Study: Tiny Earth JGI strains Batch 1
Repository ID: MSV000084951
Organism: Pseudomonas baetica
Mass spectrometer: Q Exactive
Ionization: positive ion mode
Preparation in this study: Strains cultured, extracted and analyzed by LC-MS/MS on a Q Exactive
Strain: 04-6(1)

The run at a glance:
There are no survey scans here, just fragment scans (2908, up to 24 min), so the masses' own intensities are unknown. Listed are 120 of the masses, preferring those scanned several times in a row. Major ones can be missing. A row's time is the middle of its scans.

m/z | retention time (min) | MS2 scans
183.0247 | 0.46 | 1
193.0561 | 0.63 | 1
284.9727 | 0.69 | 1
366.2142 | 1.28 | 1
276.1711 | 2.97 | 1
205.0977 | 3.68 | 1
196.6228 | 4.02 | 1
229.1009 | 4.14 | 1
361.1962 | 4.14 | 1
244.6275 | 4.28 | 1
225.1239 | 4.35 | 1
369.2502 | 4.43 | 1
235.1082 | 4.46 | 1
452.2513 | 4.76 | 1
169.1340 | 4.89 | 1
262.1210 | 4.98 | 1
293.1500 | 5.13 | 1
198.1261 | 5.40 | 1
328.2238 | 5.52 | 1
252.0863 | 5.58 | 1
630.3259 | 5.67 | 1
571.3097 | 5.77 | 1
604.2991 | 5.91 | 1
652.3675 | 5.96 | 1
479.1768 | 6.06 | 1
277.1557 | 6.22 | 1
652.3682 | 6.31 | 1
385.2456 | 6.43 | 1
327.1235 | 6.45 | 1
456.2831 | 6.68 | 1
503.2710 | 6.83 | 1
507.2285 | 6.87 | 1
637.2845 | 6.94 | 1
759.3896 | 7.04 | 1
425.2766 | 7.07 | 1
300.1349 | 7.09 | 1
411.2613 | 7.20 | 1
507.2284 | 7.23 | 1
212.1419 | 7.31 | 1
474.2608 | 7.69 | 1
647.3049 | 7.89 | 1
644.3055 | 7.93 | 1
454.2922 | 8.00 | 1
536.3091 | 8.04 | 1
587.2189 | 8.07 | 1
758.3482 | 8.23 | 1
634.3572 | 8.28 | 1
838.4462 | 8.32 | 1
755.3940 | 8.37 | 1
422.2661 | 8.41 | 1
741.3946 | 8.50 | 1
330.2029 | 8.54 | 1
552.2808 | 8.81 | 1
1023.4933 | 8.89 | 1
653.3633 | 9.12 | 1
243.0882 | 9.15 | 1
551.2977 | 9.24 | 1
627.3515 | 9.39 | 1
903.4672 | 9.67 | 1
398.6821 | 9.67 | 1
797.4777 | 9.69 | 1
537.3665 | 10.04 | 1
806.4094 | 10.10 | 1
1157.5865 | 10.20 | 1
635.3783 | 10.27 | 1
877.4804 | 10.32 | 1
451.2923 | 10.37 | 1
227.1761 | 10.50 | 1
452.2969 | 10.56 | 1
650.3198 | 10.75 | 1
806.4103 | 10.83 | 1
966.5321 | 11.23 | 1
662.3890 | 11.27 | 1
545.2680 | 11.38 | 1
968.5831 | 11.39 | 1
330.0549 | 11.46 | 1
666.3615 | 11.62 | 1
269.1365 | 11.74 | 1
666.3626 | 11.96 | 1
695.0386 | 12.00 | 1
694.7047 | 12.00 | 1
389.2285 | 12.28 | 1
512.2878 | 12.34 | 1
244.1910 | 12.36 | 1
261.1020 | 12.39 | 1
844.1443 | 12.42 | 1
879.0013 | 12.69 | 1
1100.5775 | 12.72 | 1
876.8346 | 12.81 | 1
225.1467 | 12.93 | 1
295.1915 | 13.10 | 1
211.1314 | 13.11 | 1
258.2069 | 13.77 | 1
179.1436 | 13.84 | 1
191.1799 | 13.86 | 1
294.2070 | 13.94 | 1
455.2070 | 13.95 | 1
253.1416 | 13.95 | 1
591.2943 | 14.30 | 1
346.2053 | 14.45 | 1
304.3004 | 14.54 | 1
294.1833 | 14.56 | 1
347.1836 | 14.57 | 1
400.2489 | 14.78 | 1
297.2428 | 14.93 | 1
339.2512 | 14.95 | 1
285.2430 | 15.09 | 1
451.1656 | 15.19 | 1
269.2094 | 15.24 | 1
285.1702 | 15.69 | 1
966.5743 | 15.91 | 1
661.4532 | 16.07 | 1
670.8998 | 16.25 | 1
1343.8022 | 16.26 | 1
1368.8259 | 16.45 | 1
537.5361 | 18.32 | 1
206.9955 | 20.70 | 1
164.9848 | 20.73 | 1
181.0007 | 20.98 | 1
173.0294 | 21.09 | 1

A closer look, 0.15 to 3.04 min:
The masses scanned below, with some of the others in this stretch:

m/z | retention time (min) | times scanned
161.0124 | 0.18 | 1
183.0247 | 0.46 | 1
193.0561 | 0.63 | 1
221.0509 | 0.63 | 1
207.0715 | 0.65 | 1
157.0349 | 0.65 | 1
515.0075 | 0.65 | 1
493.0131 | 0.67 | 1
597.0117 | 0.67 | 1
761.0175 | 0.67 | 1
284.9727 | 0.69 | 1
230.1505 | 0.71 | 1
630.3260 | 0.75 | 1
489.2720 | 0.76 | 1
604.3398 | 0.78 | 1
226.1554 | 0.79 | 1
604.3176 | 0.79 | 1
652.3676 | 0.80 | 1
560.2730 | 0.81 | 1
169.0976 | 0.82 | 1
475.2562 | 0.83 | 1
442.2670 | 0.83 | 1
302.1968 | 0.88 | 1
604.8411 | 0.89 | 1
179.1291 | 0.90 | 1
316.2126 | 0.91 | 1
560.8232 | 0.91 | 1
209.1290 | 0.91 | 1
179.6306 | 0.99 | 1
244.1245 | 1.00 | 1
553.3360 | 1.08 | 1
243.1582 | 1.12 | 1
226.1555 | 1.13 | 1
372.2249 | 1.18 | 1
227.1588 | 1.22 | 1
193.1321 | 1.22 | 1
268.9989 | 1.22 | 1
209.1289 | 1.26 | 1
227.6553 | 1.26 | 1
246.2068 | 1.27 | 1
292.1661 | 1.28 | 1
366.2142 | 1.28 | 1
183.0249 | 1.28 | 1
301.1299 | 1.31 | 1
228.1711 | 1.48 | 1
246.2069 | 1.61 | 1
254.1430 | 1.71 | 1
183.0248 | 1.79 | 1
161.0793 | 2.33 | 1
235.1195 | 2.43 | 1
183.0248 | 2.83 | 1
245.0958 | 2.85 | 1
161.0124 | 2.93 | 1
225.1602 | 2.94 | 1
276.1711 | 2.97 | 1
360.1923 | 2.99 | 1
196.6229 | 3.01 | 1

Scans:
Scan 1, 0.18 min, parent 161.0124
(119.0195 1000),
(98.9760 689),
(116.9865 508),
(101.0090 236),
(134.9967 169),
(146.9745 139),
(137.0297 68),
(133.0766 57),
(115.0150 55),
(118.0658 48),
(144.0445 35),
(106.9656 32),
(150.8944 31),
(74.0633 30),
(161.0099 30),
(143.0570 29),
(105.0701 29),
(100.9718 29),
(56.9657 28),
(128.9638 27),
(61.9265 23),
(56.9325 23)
Likely magnesium adduct ion: MgC4H9O3S+. Confidence 0.77.

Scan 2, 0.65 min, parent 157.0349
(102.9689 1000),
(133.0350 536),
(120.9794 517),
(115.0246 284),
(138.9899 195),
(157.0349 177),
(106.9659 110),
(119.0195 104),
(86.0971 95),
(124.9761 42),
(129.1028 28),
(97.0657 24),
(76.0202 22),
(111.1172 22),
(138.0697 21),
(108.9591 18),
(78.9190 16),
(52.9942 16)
Mass differences fit C2H2O to 115.0246. Formula: undetermined. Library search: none.

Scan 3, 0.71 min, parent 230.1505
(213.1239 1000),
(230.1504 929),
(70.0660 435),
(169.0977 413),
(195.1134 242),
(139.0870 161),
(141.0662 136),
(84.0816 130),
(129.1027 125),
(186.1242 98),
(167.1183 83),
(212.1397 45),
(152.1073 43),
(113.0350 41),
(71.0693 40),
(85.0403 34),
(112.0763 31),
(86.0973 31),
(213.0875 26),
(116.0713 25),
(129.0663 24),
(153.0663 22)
Likely formula C10H19N3O3 ([M+H]+, ion C10H20N3O3+). Confidence 0.81.
Structure candidates for C10H19N3O3 [M+H]+, most likely first:
- CC(O)C1NC(=O)C(CCCCN)NC1=O (in silico) 13%
- none of these 87%
Peaks:
- 70.0660 C4H8N+
- 84.0816 C5H10N+
- 113.0350 C4H5N2O2+
- 129.1027 C6H13N2O+
- 139.0870 C7H11N2O+
- 141.0662 C6H9N2O2+
- 152.1073 C9H14NO+
- 167.1183 C9H15N2O+
- 169.0977 C8H13N2O2+
- 186.1242 C8H16N3O2+
- 195.1134 C10H15N2O2+
- 212.1397 C10H18N3O2+
- 213.1239 C10H17N2O3+
- 230.1504 C10H20N3O3+ precursor

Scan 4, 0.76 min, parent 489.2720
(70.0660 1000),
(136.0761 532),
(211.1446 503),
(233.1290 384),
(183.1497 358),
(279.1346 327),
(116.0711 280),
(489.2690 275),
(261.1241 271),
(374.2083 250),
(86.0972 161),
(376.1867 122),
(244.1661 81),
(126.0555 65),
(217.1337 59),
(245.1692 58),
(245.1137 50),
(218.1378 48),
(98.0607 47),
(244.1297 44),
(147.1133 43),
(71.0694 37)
Tentatively CC(C)CC(N)C(=O)N1CCCC1C(=O)NC(Cc1ccc(O)cc1)C(=O)N1CCCC1C(=O)O or a related isomer (C25H36N4O6, [M+H]+). Confidence 0.67. Class: Polypeptides.
Peaks:
- 70.0660 C4H8N+
- 86.0972 C5H12N+
- 98.0607 C5H8NO+
- 116.0711 C5H10NO2+
- 126.0555 C6H8NO2+
- 136.0761 C8H10NO+
- 147.1133 C6H15N2O2+
- 183.1497 C10H19N2O+
- 211.1446 C11H19N2O2+
- 217.1337 C13H17N2O+
- 233.1290 C13H17N2O2+
- 244.1297 C10H18N3O4+
- 244.1661 C11H22N3O3+
- 245.1137 C10H17N2O5+
- 261.1241 C14H17N2O3+
- 279.1346 C14H19N2O4+
- 374.2083 C20H28N3O4+
- 489.2690 C25H37N4O6+ precursor

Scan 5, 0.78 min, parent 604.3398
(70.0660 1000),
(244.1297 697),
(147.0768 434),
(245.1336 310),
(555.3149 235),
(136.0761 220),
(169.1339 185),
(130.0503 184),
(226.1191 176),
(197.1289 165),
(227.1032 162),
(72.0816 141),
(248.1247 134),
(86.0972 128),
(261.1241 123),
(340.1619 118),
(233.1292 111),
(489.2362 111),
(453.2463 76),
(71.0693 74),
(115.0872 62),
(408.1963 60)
Fragments with one fitting formula: 169.1339 C9H17N2O+, 147.0768 C5H11N2O3+, 136.0761 C8H10NO+, 130.0503 C5H8NO3+, 115.0872 C5H11N2O+, 86.0972 C5H12N+. Formula: undetermined. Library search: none.

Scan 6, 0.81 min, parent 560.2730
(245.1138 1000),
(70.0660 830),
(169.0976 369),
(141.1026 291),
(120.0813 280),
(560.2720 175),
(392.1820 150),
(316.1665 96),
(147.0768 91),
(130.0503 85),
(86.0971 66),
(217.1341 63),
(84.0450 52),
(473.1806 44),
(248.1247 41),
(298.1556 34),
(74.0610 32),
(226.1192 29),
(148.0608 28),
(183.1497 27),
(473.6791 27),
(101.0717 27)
Tentatively CC(N)C(=O)N1CCCC1C(=O)NC(Cc1ccccc1)C(=O)N1CCCC1C(=O)NC(CCC(=O)O)C(=O)O or a related isomer (C27H37N5O8, [M+H]+). Confidence 0.53. Class: Polypeptides.
Structure candidates for C27H37N5O8 [M+H]+, most likely first:
- CC(N)C(=O)N1CCCC1C(=O)NC(Cc1ccccc1)C(=O)N1CCCC1C(=O)NC(CCC(=O)O)C(=O)O 45%
- none of these 55%
Peaks:
- 70.0660 C4H8N+
- 84.0450 C4H6NO+
- 86.0971 C5H12N+
- 120.0813 C8H10N+
- 130.0503 C5H8NO3+
- 141.1026 C7H13N2O+
- 147.0768 C5H11N2O3+
- 169.0976 C8H13N2O2+
- 217.1341 C13H17N2O+
- 245.1138 C10H17N2O5+
- 248.1247 C9H18N3O5+
- 316.1665 C17H22N3O3+
- 392.1820 C19H26N3O6+
- 560.2720 C27H38N5O8+ precursor

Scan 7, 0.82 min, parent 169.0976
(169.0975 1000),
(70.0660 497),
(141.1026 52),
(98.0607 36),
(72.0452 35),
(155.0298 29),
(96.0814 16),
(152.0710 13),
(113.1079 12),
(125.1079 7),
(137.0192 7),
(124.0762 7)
Likely Cyclo(-Ala-Pro), CC1N=C(O)C2CCCN2C1=O (C8H12N2O2, [M+H]+). Confidence 0.71. Class: Carboxylic acids and derivatives.
Structure candidates for C8H12N2O2 [M+H]+, most likely first:
- Cyclo(-Ala-Pro), CC1N=C(O)C2CCCN2C1=O 71%
- none of these 29%
Peaks:
- 70.0660 C4H8N+ pyrrolinium (proline/pyrrolidine immonium)
- 72.0452 C3H6NO+
- 98.0607 C5H8NO+
- 141.1026 C7H13N2O+
- 169.0975 C8H13N2O2+ precursor

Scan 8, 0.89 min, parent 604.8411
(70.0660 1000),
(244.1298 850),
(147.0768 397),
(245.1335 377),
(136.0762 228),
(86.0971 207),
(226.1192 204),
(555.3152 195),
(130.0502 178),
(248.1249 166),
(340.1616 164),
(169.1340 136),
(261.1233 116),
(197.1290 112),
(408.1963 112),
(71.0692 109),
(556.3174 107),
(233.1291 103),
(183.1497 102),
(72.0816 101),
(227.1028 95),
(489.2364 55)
Fragments with one fitting formula: 169.1340 C9H17N2O+, 147.0768 C5H11N2O3+, 136.0762 C8H10NO+, 130.0502 C5H8NO3+, 86.0971 C5H12N+. Formula: undetermined. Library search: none.

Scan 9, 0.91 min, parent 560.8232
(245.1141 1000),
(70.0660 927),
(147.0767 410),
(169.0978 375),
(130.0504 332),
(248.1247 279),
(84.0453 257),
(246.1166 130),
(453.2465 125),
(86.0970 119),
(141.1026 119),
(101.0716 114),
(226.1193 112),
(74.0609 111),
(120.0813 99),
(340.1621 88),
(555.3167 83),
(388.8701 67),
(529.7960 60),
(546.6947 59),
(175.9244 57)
Fragments with one fitting formula: 169.0978 C8H13N2O2+, 147.0767 C5H11N2O3+, 141.1026 C7H13N2O+, 130.0504 C5H8NO3+, 120.0813 C8H10N+, 101.0716 C4H9N2O+, 86.0970 C5H12N+. Formula: undetermined. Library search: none.

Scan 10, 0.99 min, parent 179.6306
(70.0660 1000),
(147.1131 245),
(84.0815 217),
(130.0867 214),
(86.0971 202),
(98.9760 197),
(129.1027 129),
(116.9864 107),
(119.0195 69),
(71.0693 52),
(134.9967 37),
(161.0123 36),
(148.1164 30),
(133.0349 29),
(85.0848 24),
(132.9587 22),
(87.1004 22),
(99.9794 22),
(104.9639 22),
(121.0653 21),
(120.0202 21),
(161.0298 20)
Formula: undetermined. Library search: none.

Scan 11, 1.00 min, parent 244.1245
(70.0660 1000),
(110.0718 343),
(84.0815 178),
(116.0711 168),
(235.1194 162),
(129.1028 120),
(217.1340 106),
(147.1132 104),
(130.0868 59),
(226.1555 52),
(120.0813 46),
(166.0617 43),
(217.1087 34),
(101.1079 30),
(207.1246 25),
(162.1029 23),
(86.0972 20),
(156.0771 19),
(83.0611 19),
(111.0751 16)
Fragments with one fitting formula: 129.1028 C6H13N2O+, 110.0718 C5H8N3+. Formula: undetermined. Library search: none.

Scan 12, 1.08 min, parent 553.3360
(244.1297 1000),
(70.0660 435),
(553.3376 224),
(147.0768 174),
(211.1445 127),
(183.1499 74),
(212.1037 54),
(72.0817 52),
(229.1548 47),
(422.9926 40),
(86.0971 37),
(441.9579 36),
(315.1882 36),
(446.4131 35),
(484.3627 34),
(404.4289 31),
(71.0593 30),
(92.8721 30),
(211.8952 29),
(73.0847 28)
Tentatively CC(C)CC(N)C(=O)N1CCCC1C(=O)NC(C(=O)N1CCCC1C(=O)NC(CCC(N)=O)C(=O)O)C(C)C or a related isomer (C26H44N6O7, [M+H]+). Confidence 0.52.
Structure candidates for C26H44N6O7 [M+H]+, most likely first:
- CC(C)CC(N)C(=O)N1CCCC1C(=O)NC(C(=O)N1CCCC1C(=O)NC(CCC(N)=O)C(=O)O)C(C)C 32%
- none of these 68%
Peaks:
- 70.0660 C4H8N+
- 72.0817 C4H10N+
- 147.0768 C5H11N2O3+
- 183.1499 C10H19N2O+
- 211.1445 C11H19N2O2+
- 212.1037 C9H14N3O3+
- 229.1548 C11H21N2O3+
- 244.1297 C10H18N3O4+
- 553.3376 C26H45N6O7+ precursor

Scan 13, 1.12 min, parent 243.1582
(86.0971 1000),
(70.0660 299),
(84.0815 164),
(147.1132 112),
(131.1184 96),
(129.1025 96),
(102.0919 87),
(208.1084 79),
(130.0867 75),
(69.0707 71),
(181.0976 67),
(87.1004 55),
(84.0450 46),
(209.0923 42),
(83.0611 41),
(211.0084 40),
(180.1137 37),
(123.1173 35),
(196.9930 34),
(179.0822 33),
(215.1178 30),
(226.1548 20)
Fragments with one fitting formula: 86.0971 C5H12N+, 84.0815 C5H10N+. Formula: undetermined. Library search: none.

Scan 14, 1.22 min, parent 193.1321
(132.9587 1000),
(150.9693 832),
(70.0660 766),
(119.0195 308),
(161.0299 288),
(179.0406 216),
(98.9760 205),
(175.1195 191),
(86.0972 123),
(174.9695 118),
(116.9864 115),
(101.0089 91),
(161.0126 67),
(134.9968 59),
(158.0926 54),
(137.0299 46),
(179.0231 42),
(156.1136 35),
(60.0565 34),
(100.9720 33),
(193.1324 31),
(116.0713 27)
Fragments with one fitting formula: 86.0972 C5H12N+. Formula: undetermined. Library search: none.

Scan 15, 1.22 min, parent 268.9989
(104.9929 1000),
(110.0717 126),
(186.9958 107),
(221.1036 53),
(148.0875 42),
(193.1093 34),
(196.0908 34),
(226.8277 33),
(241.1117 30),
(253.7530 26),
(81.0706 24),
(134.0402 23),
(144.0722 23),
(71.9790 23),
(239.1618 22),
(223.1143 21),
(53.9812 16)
Likely salt cluster ion: C6H9O6Na4+. Confidence 0.97.

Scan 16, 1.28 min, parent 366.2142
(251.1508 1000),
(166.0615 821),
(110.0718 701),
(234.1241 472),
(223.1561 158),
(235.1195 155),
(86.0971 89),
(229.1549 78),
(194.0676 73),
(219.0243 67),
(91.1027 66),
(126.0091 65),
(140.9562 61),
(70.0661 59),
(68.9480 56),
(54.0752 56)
Tentatively CC(C)CC(N)C(=O)NC(Cc1cnc[nH]1)C(=O)N1CCCC1C(=O)O or a related isomer (C17H27N5O4, [M+H]+). Confidence 0.52.
Structure candidates for C17H27N5O4 [M+H]+, most likely first:
- CC(C)CC(N)C(=O)NC(Cc1cnc[nH]1)C(=O)N1CCCC1C(=O)O 33%
- CCC(C)C(N)C(=O)NC(Cc1cnc[nH]1)C(=O)N1CCCC1C(=O)O 17%
- none of these 50%
Peaks:
- 70.0661 C4H8N+
- 86.0971 C5H12N+
- 110.0718 C5H8N3+
- 166.0615 C7H8N3O2+
- 194.0676 C7H8N5O2+
- 223.1561 C11H19N4O+
- 229.1549 C11H21N2O3+
- 234.1241 C12H16N3O2+
- 235.1195 C11H15N4O2+
- 251.1508 C12H19N4O2+

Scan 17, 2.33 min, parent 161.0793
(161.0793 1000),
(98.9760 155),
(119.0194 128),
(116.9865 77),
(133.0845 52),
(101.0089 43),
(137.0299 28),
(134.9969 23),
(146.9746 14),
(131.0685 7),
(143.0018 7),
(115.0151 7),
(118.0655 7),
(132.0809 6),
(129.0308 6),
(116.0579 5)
Ion formula probably C10H10NO+. The selected precursor is its M+1 isotope peak.

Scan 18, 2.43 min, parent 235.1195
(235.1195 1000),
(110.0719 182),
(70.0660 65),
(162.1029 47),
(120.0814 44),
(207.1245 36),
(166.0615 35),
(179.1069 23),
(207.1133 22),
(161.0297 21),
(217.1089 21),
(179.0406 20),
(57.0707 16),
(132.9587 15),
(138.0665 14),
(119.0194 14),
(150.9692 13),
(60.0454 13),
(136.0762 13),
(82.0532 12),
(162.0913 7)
[M+H]+ of C11H14N4O2; probably Cyclo(his-pro), O=C1C(Cc2cnc[nH]2)N=C(O)C2CCCN12 or a near isomer. Confidence 0.85. Class: Carboxylic acids and derivatives.
Structure candidates for C11H14N4O2 [M+H]+, most likely first:
- Cyclo(his-pro), O=C1C(Cc2cnc[nH]2)N=C(O)C2CCCN12 41%
- none of these 59%
Peaks:
- 57.0707 C4H9+
- 60.0454 C2H6NO+
- 70.0660 C4H8N+
- 110.0719 C5H8N3+
- 120.0814 C8H10N+
- 136.0762 C8H10NO+
- 138.0665 C6H8N3O+
- 162.1029 C9H12N3+
- 166.0615 C7H8N3O2+
- 207.1245 C10H15N4O+
- 217.1089 C11H13N4O+
- 235.1195 C11H15N4O2+ precursor

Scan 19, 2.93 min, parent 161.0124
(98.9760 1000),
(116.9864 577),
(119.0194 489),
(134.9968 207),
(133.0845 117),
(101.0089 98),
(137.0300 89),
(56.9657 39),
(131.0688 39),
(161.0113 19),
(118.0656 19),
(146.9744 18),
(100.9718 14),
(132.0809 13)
Likely magnesium adduct ion: MgC4H9O3S+. Confidence 0.77.

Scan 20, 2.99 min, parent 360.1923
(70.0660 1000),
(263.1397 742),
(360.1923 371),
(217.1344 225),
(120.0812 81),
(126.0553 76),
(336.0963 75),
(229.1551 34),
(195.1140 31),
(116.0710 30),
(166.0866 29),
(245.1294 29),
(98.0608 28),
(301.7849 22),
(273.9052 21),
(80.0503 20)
Tentatively Pro-Pro-Phe, O=C(O)C(Cc1ccccc1)NC(=O)C1CCCN1C(=O)C1CCCN1 or a related isomer (C19H25N3O4, [M+H]+). Confidence 0.52. Class: Polypeptides.
Structure candidates for C19H25N3O4 [M+H]+, most likely first:
- Pro-Pro-Phe, O=C(O)C(Cc1ccccc1)NC(=O)C1CCCN1C(=O)C1CCCN1 35%
- Pro-Phe-Pro, O=C(NC(Cc1ccccc1)C(=O)N1CCCC1C(=O)O)C1CCCN1 4%
- none of these 61%
Peaks:
- 70.0660 C4H8N+
- 120.0812 C8H10N+
- 126.0553 C6H8NO2+
- 217.1344 C13H17N2O+
- 263.1397 C14H19N2O3+
- 360.1923 C19H26N3O4+ precursor

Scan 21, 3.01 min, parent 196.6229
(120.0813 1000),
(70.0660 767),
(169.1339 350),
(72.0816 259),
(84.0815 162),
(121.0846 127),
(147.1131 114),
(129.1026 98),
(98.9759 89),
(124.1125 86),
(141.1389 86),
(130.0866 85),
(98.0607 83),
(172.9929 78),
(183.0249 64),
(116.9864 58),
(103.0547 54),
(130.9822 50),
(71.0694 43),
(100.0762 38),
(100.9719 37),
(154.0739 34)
Formula: undetermined. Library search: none.

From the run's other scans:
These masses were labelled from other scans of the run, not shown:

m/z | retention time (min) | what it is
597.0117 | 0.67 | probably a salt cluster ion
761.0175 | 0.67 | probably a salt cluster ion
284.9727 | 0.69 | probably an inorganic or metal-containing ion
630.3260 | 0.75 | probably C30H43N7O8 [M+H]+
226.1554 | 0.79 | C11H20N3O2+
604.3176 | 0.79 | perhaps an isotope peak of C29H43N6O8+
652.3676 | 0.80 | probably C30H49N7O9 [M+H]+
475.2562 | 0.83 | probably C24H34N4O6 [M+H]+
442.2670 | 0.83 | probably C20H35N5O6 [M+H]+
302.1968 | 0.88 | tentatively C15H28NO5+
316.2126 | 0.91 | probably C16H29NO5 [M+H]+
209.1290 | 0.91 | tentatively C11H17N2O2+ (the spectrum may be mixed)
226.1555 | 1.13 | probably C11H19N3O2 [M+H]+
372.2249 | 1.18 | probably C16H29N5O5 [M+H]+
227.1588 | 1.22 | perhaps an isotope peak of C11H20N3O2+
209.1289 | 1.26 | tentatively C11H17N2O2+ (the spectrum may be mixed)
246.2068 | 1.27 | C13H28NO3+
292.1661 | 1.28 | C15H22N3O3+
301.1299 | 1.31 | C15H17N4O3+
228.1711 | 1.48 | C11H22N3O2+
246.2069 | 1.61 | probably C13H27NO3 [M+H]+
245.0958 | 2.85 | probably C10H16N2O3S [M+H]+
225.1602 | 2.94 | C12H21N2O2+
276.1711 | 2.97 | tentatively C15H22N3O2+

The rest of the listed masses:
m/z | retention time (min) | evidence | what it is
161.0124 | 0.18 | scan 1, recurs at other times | probably a magnesium adduct ion (perhaps background, or a peak's tail)
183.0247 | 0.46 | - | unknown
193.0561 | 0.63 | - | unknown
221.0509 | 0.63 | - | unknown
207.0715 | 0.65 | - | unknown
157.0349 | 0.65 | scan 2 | unknown
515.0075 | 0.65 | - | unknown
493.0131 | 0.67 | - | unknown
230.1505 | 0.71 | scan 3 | probably C10H19N3O3 [M+H]+
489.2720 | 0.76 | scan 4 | tentatively CC(C)CC(N)C(=O)N1CCCC1C(=O)NC(Cc1ccc(O)cc1)C(=O)N1CCCC1C(=O)O or an isomer, C25H36N4O6 [M+H]+
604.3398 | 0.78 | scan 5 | unknown
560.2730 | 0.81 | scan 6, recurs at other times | tentatively CC(N)C(=O)N1CCCC1C(=O)NC(Cc1ccccc1)C(=O)N1CCCC1C(=O)NC(CCC(=O)O)C(=O)O or an isomer, C27H37N5O8 [M+H]+ (perhaps background, or a peak's tail)
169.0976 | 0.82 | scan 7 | likely Cyclo(-Ala-Pro), C8H12N2O2 [M+H]+
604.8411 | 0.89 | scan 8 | unknown
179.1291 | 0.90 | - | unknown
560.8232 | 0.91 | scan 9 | unknown
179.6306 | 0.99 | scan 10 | unknown
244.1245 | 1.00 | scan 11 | unknown
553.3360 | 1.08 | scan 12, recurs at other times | tentatively CC(C)CC(N)C(=O)N1CCCC1C(=O)NC(C(=O)N1CCCC1C(=O)NC(CCC(N)=O)C(=O)O)C(C)C or an isomer, C26H44N6O7 [M+H]+ (perhaps background, or a peak's tail)
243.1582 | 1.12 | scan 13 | unknown
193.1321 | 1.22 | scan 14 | unknown
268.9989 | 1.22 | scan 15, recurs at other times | probably a salt cluster ion (perhaps background, or a peak's tail)
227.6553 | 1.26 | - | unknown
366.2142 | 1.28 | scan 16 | tentatively CC(C)CC(N)C(=O)NC(Cc1cnc[nH]1)C(=O)N1CCCC1C(=O)O or an isomer, C17H27N5O4 [M+H]+
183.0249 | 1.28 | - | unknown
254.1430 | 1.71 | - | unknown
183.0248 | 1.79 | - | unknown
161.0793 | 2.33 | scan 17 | perhaps an isotope peak of C10H10NO+
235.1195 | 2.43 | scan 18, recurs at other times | likely Cyclo(his-pro) or an isomer, C11H14N4O2 [M+H]+ (perhaps background, or a peak's tail)
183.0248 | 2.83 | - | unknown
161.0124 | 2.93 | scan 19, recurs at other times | probably a magnesium adduct ion (perhaps background, or a peak's tail)
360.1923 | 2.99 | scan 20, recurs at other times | tentatively Pro-Pro-Phe or an isomer, C19H25N3O4 [M+H]+ (perhaps background, or a peak's tail)
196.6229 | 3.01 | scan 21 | unknown